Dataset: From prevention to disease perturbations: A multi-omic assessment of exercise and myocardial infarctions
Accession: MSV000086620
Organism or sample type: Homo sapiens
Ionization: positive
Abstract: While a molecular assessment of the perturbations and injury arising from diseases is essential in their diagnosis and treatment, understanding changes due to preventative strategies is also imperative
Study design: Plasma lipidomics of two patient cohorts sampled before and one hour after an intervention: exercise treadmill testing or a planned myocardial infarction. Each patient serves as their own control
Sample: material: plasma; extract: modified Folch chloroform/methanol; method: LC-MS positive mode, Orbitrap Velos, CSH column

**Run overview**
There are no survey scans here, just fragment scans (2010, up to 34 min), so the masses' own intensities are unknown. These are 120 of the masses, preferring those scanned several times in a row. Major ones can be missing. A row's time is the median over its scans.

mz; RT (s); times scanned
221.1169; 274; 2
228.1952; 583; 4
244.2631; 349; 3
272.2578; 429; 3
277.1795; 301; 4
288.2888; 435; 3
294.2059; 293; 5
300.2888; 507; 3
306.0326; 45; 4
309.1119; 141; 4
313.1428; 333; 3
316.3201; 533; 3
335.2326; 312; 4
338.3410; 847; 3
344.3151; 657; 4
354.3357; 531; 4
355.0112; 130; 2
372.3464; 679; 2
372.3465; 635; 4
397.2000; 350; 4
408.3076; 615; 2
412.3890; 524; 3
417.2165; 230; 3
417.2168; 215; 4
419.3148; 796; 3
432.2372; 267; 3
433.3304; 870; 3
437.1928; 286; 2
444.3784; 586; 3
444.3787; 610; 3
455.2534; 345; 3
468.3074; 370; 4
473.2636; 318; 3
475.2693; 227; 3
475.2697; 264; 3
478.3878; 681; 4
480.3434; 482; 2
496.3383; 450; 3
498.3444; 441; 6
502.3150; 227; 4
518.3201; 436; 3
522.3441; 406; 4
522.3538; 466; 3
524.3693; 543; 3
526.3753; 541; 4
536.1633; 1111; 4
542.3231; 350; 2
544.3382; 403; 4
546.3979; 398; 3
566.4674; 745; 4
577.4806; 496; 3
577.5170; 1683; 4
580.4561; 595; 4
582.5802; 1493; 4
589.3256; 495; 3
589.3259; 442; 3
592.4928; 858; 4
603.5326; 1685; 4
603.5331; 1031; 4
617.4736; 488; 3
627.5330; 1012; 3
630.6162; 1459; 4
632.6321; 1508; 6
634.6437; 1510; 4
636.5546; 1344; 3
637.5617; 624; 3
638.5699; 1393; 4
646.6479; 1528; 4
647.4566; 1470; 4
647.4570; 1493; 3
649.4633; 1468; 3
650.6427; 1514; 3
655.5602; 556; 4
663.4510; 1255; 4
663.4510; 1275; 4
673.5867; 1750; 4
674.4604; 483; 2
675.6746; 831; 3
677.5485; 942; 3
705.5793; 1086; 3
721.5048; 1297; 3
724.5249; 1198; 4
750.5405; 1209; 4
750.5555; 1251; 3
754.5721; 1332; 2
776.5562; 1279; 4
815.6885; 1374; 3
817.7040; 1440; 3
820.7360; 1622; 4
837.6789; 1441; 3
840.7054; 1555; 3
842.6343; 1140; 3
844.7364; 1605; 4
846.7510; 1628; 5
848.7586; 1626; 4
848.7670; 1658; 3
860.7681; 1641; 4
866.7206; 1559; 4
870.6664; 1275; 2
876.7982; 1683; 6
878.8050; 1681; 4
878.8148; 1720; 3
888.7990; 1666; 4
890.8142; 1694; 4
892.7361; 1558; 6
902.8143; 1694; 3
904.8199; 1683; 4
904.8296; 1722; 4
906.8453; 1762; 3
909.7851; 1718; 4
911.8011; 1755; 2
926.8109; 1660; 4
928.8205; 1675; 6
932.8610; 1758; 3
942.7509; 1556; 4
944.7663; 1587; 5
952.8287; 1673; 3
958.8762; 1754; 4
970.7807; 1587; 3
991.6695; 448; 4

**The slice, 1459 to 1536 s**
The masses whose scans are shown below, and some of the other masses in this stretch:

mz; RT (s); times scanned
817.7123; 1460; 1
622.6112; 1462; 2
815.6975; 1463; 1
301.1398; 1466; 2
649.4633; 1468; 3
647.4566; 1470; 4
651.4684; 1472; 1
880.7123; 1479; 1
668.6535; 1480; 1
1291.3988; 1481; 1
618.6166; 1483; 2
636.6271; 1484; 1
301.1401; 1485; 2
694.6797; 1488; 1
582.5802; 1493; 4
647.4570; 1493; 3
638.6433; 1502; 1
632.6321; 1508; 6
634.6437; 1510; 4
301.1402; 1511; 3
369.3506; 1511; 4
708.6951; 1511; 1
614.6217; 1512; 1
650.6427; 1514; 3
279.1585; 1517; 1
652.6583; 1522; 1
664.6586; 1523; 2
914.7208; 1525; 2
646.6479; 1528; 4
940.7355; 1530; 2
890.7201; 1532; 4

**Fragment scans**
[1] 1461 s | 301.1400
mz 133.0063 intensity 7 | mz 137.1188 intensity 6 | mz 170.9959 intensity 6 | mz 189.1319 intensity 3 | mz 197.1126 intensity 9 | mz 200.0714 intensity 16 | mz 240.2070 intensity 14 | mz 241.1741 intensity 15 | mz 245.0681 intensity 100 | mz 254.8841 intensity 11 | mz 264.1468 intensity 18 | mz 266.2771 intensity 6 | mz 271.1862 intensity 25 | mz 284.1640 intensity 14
Tentative composition C16H22NaO4+. A better scan would help confirm this.

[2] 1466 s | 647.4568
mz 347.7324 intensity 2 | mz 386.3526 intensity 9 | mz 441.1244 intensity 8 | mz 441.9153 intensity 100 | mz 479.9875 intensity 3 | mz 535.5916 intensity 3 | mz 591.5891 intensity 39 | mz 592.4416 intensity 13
Composition C42H64O3P+; not identified further. A better scan would help confirm this. Some main peaks are unassigned, so the spectrum may be mixed.

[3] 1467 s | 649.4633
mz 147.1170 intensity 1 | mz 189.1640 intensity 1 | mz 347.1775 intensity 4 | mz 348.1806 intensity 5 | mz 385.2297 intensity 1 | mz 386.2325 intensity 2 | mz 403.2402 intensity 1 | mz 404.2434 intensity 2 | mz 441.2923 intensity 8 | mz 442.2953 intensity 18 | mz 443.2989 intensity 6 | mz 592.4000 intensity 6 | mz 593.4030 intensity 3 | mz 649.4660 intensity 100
Tentative composition C42H64O3P+. What was isolated is the M+2 isotope of that ion.

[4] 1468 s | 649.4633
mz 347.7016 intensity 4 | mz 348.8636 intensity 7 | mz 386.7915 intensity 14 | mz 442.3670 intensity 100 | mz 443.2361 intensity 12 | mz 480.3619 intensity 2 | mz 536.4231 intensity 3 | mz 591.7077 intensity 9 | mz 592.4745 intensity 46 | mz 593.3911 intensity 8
Tentative composition C42H64O3P+. What was isolated is the M+2 isotope of that ion.

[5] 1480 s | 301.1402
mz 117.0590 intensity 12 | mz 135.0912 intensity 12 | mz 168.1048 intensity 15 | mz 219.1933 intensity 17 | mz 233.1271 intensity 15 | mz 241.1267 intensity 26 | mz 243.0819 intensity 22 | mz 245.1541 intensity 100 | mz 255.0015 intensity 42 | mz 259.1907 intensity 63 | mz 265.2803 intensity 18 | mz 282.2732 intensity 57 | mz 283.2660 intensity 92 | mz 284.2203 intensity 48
Tentative composition C16H22NaO4+.

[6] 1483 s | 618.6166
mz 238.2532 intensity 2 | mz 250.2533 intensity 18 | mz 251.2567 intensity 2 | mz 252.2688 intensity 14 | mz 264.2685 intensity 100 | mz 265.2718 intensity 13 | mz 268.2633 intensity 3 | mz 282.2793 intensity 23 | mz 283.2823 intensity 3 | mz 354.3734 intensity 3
Lipid: Cer 18:1;O2/23:0 (C41H81NO3, [M+H-H2O]+).
Fragment ions: 250.2533 C17H32N+; 252.2688 C17H34N+; 264.2685 C18H34N+; 282.2793 C18H36NO+

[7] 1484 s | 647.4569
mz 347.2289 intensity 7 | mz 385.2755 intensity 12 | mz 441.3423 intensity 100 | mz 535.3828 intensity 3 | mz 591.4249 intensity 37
Composition C42H64O3P+; not identified further. A better scan would help confirm this. Some main peaks are unassigned, so the spectrum may be mixed.

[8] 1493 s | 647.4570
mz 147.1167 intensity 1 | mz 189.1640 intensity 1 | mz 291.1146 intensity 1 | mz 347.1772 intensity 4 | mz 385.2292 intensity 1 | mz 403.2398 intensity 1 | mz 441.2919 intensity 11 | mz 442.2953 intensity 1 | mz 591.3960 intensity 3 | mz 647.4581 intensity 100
Tentatively Irgafos 168, CC(C)(C)c1ccc(OP(Oc2ccc(C(C)(C)C)cc2C(C)(C)C)Oc2ccc(C(C)(C)C)cc2C(C)(C)C)c(C(C)(C)C)c1 (C42H63O3P, [M+H]+). Likely class: Benzene and substituted derivatives.
Possible structures for C42H63O3P [M+H]+ (probability): Irgafos 168, CC(C)(C)c1ccc(OP(Oc2ccc(C(C)(C)C)cc2C(C)(C)C)Oc2ccc(C(C)(C)C)cc2C(C)(C)C)c(C(C)(C)C)c1 61%; tris(3,5-ditert-butylphenyl) phosphite, CC(C)(C)c1cc(OP(Oc2cc(C(C)(C)C)cc(C(C)(C)C)c2)Oc2cc(C(C)(C)C)cc(C(C)(C)C)c2)cc(C(C)(C)C)c1 7%; none of these 32%
Fragment ions: 147.1167 C11H15+; 189.1640 C14H21+; 291.1146 C16H20O3P+; 347.1772 C20H28O3P+; 403.2398 C24H36O3P+; 591.3960 C38H56O3P+; 647.4581 C42H64O3P+ precursor

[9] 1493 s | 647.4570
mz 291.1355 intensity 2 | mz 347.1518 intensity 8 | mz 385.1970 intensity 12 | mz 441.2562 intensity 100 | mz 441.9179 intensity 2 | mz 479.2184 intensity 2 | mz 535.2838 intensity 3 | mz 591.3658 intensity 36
Tentatively Irgafos 168, CC(C)(C)c1ccc(OP(Oc2ccc(C(C)(C)C)cc2C(C)(C)C)Oc2ccc(C(C)(C)C)cc2C(C)(C)C)c(C(C)(C)C)c1 (C42H63O3P, [M+H]+). Likely class: Benzene and substituted derivatives. A better scan would help confirm this.
Possible structures for C42H63O3P [M+H]+ (probability): Irgafos 168, CC(C)(C)c1ccc(OP(Oc2ccc(C(C)(C)C)cc2C(C)(C)C)Oc2ccc(C(C)(C)C)cc2C(C)(C)C)c(C(C)(C)C)c1 57%; tris(3,5-ditert-butylphenyl) phosphite, CC(C)(C)c1cc(OP(Oc2cc(C(C)(C)C)cc(C(C)(C)C)c2)Oc2cc(C(C)(C)C)cc(C(C)(C)C)c2)cc(C(C)(C)C)c1 6%; none of these 37%
Fragment ions: 441.2562 C27H38O3P+

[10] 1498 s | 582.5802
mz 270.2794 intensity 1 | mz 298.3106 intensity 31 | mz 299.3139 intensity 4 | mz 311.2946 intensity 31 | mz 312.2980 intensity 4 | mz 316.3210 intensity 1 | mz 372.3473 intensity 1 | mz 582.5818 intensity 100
Composition C37H76NO3+; not identified further.
Fragment ions: 298.3106 C19H40NO+; 311.2946 C20H39O2+; 582.5818 C37H76NO3+ precursor

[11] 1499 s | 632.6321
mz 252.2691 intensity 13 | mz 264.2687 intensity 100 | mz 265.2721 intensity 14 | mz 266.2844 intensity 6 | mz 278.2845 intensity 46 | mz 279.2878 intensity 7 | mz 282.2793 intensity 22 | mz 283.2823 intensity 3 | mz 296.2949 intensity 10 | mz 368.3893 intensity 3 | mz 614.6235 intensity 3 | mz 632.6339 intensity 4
Fragments are those of a ceramide. Mass fits Cer 42:1;O2, C42H83NO3, as [M+H-H2O]+. Only the total of carbons and double bonds is known.
Fragment ions: 252.2691 C17H34N+; 264.2687 C18H34N+; 266.2844 C18H36N+; 278.2845 C19H36N+; 282.2793 C18H36NO+; 296.2949 C19H38NO+; 632.6339 C42H82NO2+ precursor

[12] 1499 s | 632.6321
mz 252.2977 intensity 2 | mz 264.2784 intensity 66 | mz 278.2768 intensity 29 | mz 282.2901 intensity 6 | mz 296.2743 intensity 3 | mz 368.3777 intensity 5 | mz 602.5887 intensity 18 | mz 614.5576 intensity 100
Tentative composition C42H82NO2+. A better scan would help confirm this. Some main peaks are unassigned, so the spectrum may be mixed.

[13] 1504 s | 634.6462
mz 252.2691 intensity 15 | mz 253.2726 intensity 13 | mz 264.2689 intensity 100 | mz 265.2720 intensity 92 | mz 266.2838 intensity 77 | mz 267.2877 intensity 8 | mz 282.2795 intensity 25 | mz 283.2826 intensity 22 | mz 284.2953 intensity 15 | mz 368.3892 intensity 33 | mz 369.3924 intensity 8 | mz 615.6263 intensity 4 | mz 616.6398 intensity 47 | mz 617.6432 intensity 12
Likely inorganic or metal-containing ion. A better scan would help confirm this.

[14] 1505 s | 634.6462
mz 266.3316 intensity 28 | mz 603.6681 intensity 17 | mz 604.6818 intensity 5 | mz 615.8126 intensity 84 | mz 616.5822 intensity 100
Likely inorganic or metal-containing ion.

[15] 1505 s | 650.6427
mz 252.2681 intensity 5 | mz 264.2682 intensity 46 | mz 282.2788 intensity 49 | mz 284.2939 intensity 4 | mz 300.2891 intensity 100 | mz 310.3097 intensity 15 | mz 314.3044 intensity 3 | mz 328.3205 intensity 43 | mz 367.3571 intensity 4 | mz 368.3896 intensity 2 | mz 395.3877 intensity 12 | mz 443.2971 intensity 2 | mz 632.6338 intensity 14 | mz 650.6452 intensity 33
ceramide; Cer 18:1;O2/24:0; C42H83NO3; [M+H]+. Double-bond positions are not determined.
Fragment ions: 252.2681 C17H34N+; 264.2682 C18H34N+; 282.2788 C18H36NO+; 284.2939 C18H38NO+; 300.2891 C18H38NO2+; 310.3097 C20H40NO+; 328.3205 C20H42NO2+; 367.3571 C24H47O2+; 395.3877 C26H51O2+; 632.6338 C42H82NO2+; 650.6452 C42H84NO3+ precursor

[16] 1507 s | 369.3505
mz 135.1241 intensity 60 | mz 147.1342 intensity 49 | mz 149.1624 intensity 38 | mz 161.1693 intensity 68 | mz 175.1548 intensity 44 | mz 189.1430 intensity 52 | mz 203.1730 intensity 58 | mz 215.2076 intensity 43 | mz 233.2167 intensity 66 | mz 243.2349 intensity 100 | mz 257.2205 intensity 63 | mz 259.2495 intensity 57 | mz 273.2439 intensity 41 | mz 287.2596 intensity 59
Tentative composition C27H45+. A better scan would help confirm this. Some main peaks are unassigned, so the spectrum may be mixed.

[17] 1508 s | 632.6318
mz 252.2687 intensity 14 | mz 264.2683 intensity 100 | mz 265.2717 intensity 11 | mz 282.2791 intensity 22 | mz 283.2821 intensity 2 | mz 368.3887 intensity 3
ceramide; Cer 18:1;O2/24:0; C42H83NO3; [M+H-H2O]+.
Fragment ions: 252.2687 C17H34N+; 264.2683 C18H34N+; 282.2791 C18H36NO+

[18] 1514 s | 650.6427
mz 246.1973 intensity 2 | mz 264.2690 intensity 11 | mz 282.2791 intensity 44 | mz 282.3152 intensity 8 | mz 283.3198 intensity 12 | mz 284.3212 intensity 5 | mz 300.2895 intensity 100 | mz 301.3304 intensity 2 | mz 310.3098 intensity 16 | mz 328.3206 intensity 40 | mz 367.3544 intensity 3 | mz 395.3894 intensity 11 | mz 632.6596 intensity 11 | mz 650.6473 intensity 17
Likely formula C42H85NO4 ([M+H-H2O]+, ion C42H84NO3+). Likely class: Sphingolipids.
Fragment ions: 264.2690 C18H34N+; 282.2791 C18H36NO+; 282.3152 C19H40N+; 300.2895 C18H38NO2+; 310.3098 C20H40NO+; 328.3206 C20H42NO2+; 395.3894 C26H51O2+; 650.6473 C42H84NO3+ precursor

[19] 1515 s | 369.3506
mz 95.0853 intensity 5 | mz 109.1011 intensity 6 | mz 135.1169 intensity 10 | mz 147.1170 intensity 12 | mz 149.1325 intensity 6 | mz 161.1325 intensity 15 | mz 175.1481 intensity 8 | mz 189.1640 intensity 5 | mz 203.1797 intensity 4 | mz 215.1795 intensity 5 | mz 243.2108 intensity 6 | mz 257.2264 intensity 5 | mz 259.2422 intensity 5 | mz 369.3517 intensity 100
Composition C27H45+; not identified further. Likely class: Steroids and steroid derivatives.
Fragment ions: 95.0853 C7H11+; 109.1011 C8H13+; 135.1169 C10H15+; 147.1170 C11H15+; 149.1325 C11H17+; 161.1325 C12H17+; 175.1481 C13H19+; 189.1640 C14H21+; 203.1797 C15H23+; 215.1795 C16H23+; 243.2108 C18H27+; 257.2264 C19H29+; 259.2422 C19H31+; 369.3517 C27H45+ precursor

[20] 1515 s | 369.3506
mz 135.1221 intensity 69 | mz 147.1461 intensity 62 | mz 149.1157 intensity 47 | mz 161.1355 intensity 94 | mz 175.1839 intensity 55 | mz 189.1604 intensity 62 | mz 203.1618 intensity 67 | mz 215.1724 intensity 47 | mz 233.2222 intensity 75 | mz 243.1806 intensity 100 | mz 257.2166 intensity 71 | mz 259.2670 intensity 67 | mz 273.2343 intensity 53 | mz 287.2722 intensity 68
Tentative composition C27H45+. A better scan would help confirm this. Some main peaks are unassigned, so the spectrum may be mixed.

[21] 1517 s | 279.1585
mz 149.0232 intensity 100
Likely formula C16H22O4 ([M+H]+, ion C16H23O4+). Likely class: Benzene and substituted derivatives. A better scan would help confirm this.
Possible structures for C16H22O4 [M+H]+ (probability): Dibutyl phthalate, CCCCOC(=O)c1ccccc1C(=O)OCCCC 29%; Diisobutyl phthalate, CC(C)COC(=O)c1ccccc1C(=O)OCC(C)C 4%; Octyl hydrogen phthalate, CCCCCCCCOC(=O)c1ccccc1C(=O)O 4%; none of these 63%
Fragment ions: 149.0232 C8H5O3+

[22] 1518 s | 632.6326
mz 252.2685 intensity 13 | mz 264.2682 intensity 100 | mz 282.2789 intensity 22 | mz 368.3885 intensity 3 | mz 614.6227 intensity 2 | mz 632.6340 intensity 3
Level 3: Cer 18:1;O2/24:0 | C42H83NO3 | [M+H-H2O]+.
Fragment ions: 252.2685 C17H34N+; 264.2682 C18H34N+; 282.2789 C18H36NO+; 632.6340 C42H82NO2+ precursor

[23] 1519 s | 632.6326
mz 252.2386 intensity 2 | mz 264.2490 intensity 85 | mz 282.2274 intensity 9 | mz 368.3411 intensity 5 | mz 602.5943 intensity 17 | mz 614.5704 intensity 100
Composition C42H82NO2+; not identified further. A better scan would help confirm this. Some main peaks are unassigned, so the spectrum may be mixed.

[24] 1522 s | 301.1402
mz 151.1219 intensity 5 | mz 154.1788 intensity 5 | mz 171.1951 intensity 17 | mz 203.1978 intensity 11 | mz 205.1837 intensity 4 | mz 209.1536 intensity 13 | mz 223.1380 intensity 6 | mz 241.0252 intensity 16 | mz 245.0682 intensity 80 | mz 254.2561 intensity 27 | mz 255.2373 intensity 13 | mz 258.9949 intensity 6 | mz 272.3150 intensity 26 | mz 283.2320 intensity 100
Composition C16H22NaO4+; not identified further. Another ion of the same compound would help confirm this.

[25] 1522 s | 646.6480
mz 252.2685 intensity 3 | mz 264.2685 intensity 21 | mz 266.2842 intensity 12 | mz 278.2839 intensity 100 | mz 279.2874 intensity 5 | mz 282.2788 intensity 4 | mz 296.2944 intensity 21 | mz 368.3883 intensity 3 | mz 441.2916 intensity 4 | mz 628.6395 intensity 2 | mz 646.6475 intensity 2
Composition C43H84NO2+; not identified further. Likely class: Sphingolipids.
Fragment ions: 264.2685 C18H34N+; 266.2842 C18H36N+; 278.2839 C19H36N+; 282.2788 C18H36NO+; 296.2944 C19H38NO+; 646.6475 C43H84NO2+ precursor

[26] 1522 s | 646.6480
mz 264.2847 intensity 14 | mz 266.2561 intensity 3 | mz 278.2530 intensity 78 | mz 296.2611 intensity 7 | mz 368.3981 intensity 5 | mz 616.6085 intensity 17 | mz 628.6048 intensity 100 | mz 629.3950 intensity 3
Composition C43H84NO2+; not identified further. A better scan would help confirm this. Some main peaks are unassigned, so the spectrum may be mixed.

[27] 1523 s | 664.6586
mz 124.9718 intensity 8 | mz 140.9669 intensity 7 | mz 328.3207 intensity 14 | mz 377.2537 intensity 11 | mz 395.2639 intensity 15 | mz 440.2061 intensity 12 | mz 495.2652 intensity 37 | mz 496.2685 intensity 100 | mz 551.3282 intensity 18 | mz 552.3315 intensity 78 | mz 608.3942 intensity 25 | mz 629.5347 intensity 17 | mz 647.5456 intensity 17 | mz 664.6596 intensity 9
Tentative composition C43H86NO3+. Some main peaks are unassigned, so the spectrum may be mixed.

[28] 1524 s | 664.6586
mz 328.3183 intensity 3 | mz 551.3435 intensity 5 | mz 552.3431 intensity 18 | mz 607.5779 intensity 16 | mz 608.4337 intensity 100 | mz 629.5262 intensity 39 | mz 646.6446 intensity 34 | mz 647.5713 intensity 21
Tentative composition C43H86NO3+. A better scan would help confirm this. Some main peaks are unassigned, so the spectrum may be mixed.

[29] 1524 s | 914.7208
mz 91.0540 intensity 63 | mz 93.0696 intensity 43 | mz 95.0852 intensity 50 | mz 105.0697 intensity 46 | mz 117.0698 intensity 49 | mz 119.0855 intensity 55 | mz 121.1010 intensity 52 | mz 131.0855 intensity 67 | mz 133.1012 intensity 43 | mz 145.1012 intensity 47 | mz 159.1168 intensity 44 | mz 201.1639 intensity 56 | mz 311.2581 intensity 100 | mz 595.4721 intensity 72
Likely formula C59H92O6 ([M+NH4]+, ion C59H96NO6+). Likely class: Glycerolipids.
Fragment ions: 91.0540 C7H7+; 93.0696 C7H9+; 95.0852 C7H11+; 105.0697 C8H9+; 117.0698 C9H9+; 119.0855 C9H11+; 121.1010 C9H13+; 131.0855 C10H11+; 133.1012 C10H13+; 145.1012 C11H13+; 159.1168 C12H15+; 201.1639 C15H21+; 311.2581 C19H35O3+; 595.4721 C39H63O4+

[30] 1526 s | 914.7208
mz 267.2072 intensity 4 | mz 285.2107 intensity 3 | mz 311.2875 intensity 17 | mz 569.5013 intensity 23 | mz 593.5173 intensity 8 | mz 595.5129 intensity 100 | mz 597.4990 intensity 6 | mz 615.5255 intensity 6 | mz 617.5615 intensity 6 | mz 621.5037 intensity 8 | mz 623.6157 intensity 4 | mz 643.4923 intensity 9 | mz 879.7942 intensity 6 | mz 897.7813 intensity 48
Tentative composition C59H96NO6+. Likely class: Glycerolipids.
Fragment ions: 595.5129 C43H65N+•; 621.5037 C45H65O+; 643.4923 C40H67O6+

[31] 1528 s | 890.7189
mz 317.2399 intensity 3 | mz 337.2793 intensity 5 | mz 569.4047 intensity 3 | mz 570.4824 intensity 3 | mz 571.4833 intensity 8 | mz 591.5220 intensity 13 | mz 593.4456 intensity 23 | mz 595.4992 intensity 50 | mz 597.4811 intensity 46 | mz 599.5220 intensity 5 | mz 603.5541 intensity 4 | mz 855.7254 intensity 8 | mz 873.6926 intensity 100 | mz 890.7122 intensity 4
Tentative composition C57H96NO6+.

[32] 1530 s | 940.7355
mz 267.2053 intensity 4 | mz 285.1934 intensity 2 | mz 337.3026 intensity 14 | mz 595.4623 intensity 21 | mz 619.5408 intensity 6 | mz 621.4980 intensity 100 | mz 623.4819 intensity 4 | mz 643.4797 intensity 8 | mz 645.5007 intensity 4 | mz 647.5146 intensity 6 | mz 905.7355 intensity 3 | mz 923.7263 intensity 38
Composition C61H98NO6+; not identified further. Likely class: Glycerolipids.
Fragment ions: 621.4980 C37H67NO6+•; 623.4819 C44H63O2+

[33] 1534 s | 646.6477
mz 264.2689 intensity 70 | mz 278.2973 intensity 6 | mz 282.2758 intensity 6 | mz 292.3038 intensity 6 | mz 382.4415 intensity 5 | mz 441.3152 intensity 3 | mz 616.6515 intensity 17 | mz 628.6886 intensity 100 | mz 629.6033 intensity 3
ceramide; Cer 18:1;O2/25:0; C43H85NO3; [M+H-H2O]+. Double-bond positions are not determined.
Fragment ions: 264.2689 C18H34N+; 382.4415 C26H56N+

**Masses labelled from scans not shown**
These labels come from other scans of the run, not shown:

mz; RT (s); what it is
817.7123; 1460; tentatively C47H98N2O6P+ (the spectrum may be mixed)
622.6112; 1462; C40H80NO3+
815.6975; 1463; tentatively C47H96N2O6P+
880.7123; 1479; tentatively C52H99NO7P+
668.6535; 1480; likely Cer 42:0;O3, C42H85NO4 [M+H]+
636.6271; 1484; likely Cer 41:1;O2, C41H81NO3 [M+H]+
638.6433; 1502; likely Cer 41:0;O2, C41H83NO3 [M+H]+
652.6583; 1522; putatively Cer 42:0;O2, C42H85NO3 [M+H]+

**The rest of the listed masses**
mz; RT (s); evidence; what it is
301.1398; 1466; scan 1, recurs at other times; tentatively C16H22NaO4+ (perhaps background, or a peak's tail)
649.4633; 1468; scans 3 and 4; perhaps an isotope peak of C42H64O3P+
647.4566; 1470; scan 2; probably C42H64O3P+ (the spectrum may be mixed)
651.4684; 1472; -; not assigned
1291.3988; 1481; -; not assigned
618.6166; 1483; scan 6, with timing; probably [M+H-H2O]+ of the molecule that gives 636.6271 (likely Cer 41:1;O2)
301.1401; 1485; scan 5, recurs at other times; tentatively C16H22NaO4+ (perhaps background, or a peak's tail)
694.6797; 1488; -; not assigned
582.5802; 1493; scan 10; C37H76NO3+
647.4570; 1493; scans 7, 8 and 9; tentatively Irgafos 168, C42H63O3P [M+H]+, usually a lab contaminant
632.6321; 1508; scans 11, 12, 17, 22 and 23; Cer 42:1;O2, C42H83NO3 [M+H-H2O]+
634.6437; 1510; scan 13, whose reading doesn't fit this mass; not assigned
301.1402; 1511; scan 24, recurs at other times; probably C16H22NaO4+ (perhaps background, or a peak's tail)
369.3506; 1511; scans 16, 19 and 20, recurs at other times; tentatively C27H45+ (the spectrum may be mixed) (perhaps background, or a peak's tail)
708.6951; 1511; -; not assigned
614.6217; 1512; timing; probably [M+H-2H2O]+ of the molecule that gives 632.6321 (Cer 42:1;O2)
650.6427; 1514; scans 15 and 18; Cer 18:1;O2/24:0, C42H83NO3 [M+H]+
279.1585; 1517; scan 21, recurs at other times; probably C16H22O4 [M+H]+ (perhaps background, or a peak's tail)
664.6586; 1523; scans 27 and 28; tentatively C43H86NO3+ (the spectrum may be mixed)
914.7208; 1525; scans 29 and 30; probably C59H92O6 [M+NH4]+
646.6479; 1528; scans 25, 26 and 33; Cer 18:1;O2/25:0, C43H85NO3 [M+H-H2O]+
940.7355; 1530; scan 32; C61H98NO6+
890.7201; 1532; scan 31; tentatively C57H96NO6+

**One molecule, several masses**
- At 1484 s, 2 masses probably come from one molecule, likely Cer 41:1;O2 (C41H81NO3): 636.6271 [M+H]+ and 618.6166 [M+H-H2O]+.
- At 1508 s, 2 masses probably come from one molecule, Cer 42:1;O2 (C42H83NO3): 632.6321 [M+H-H2O]+ and 614.6217 [M+H-2H2O]+.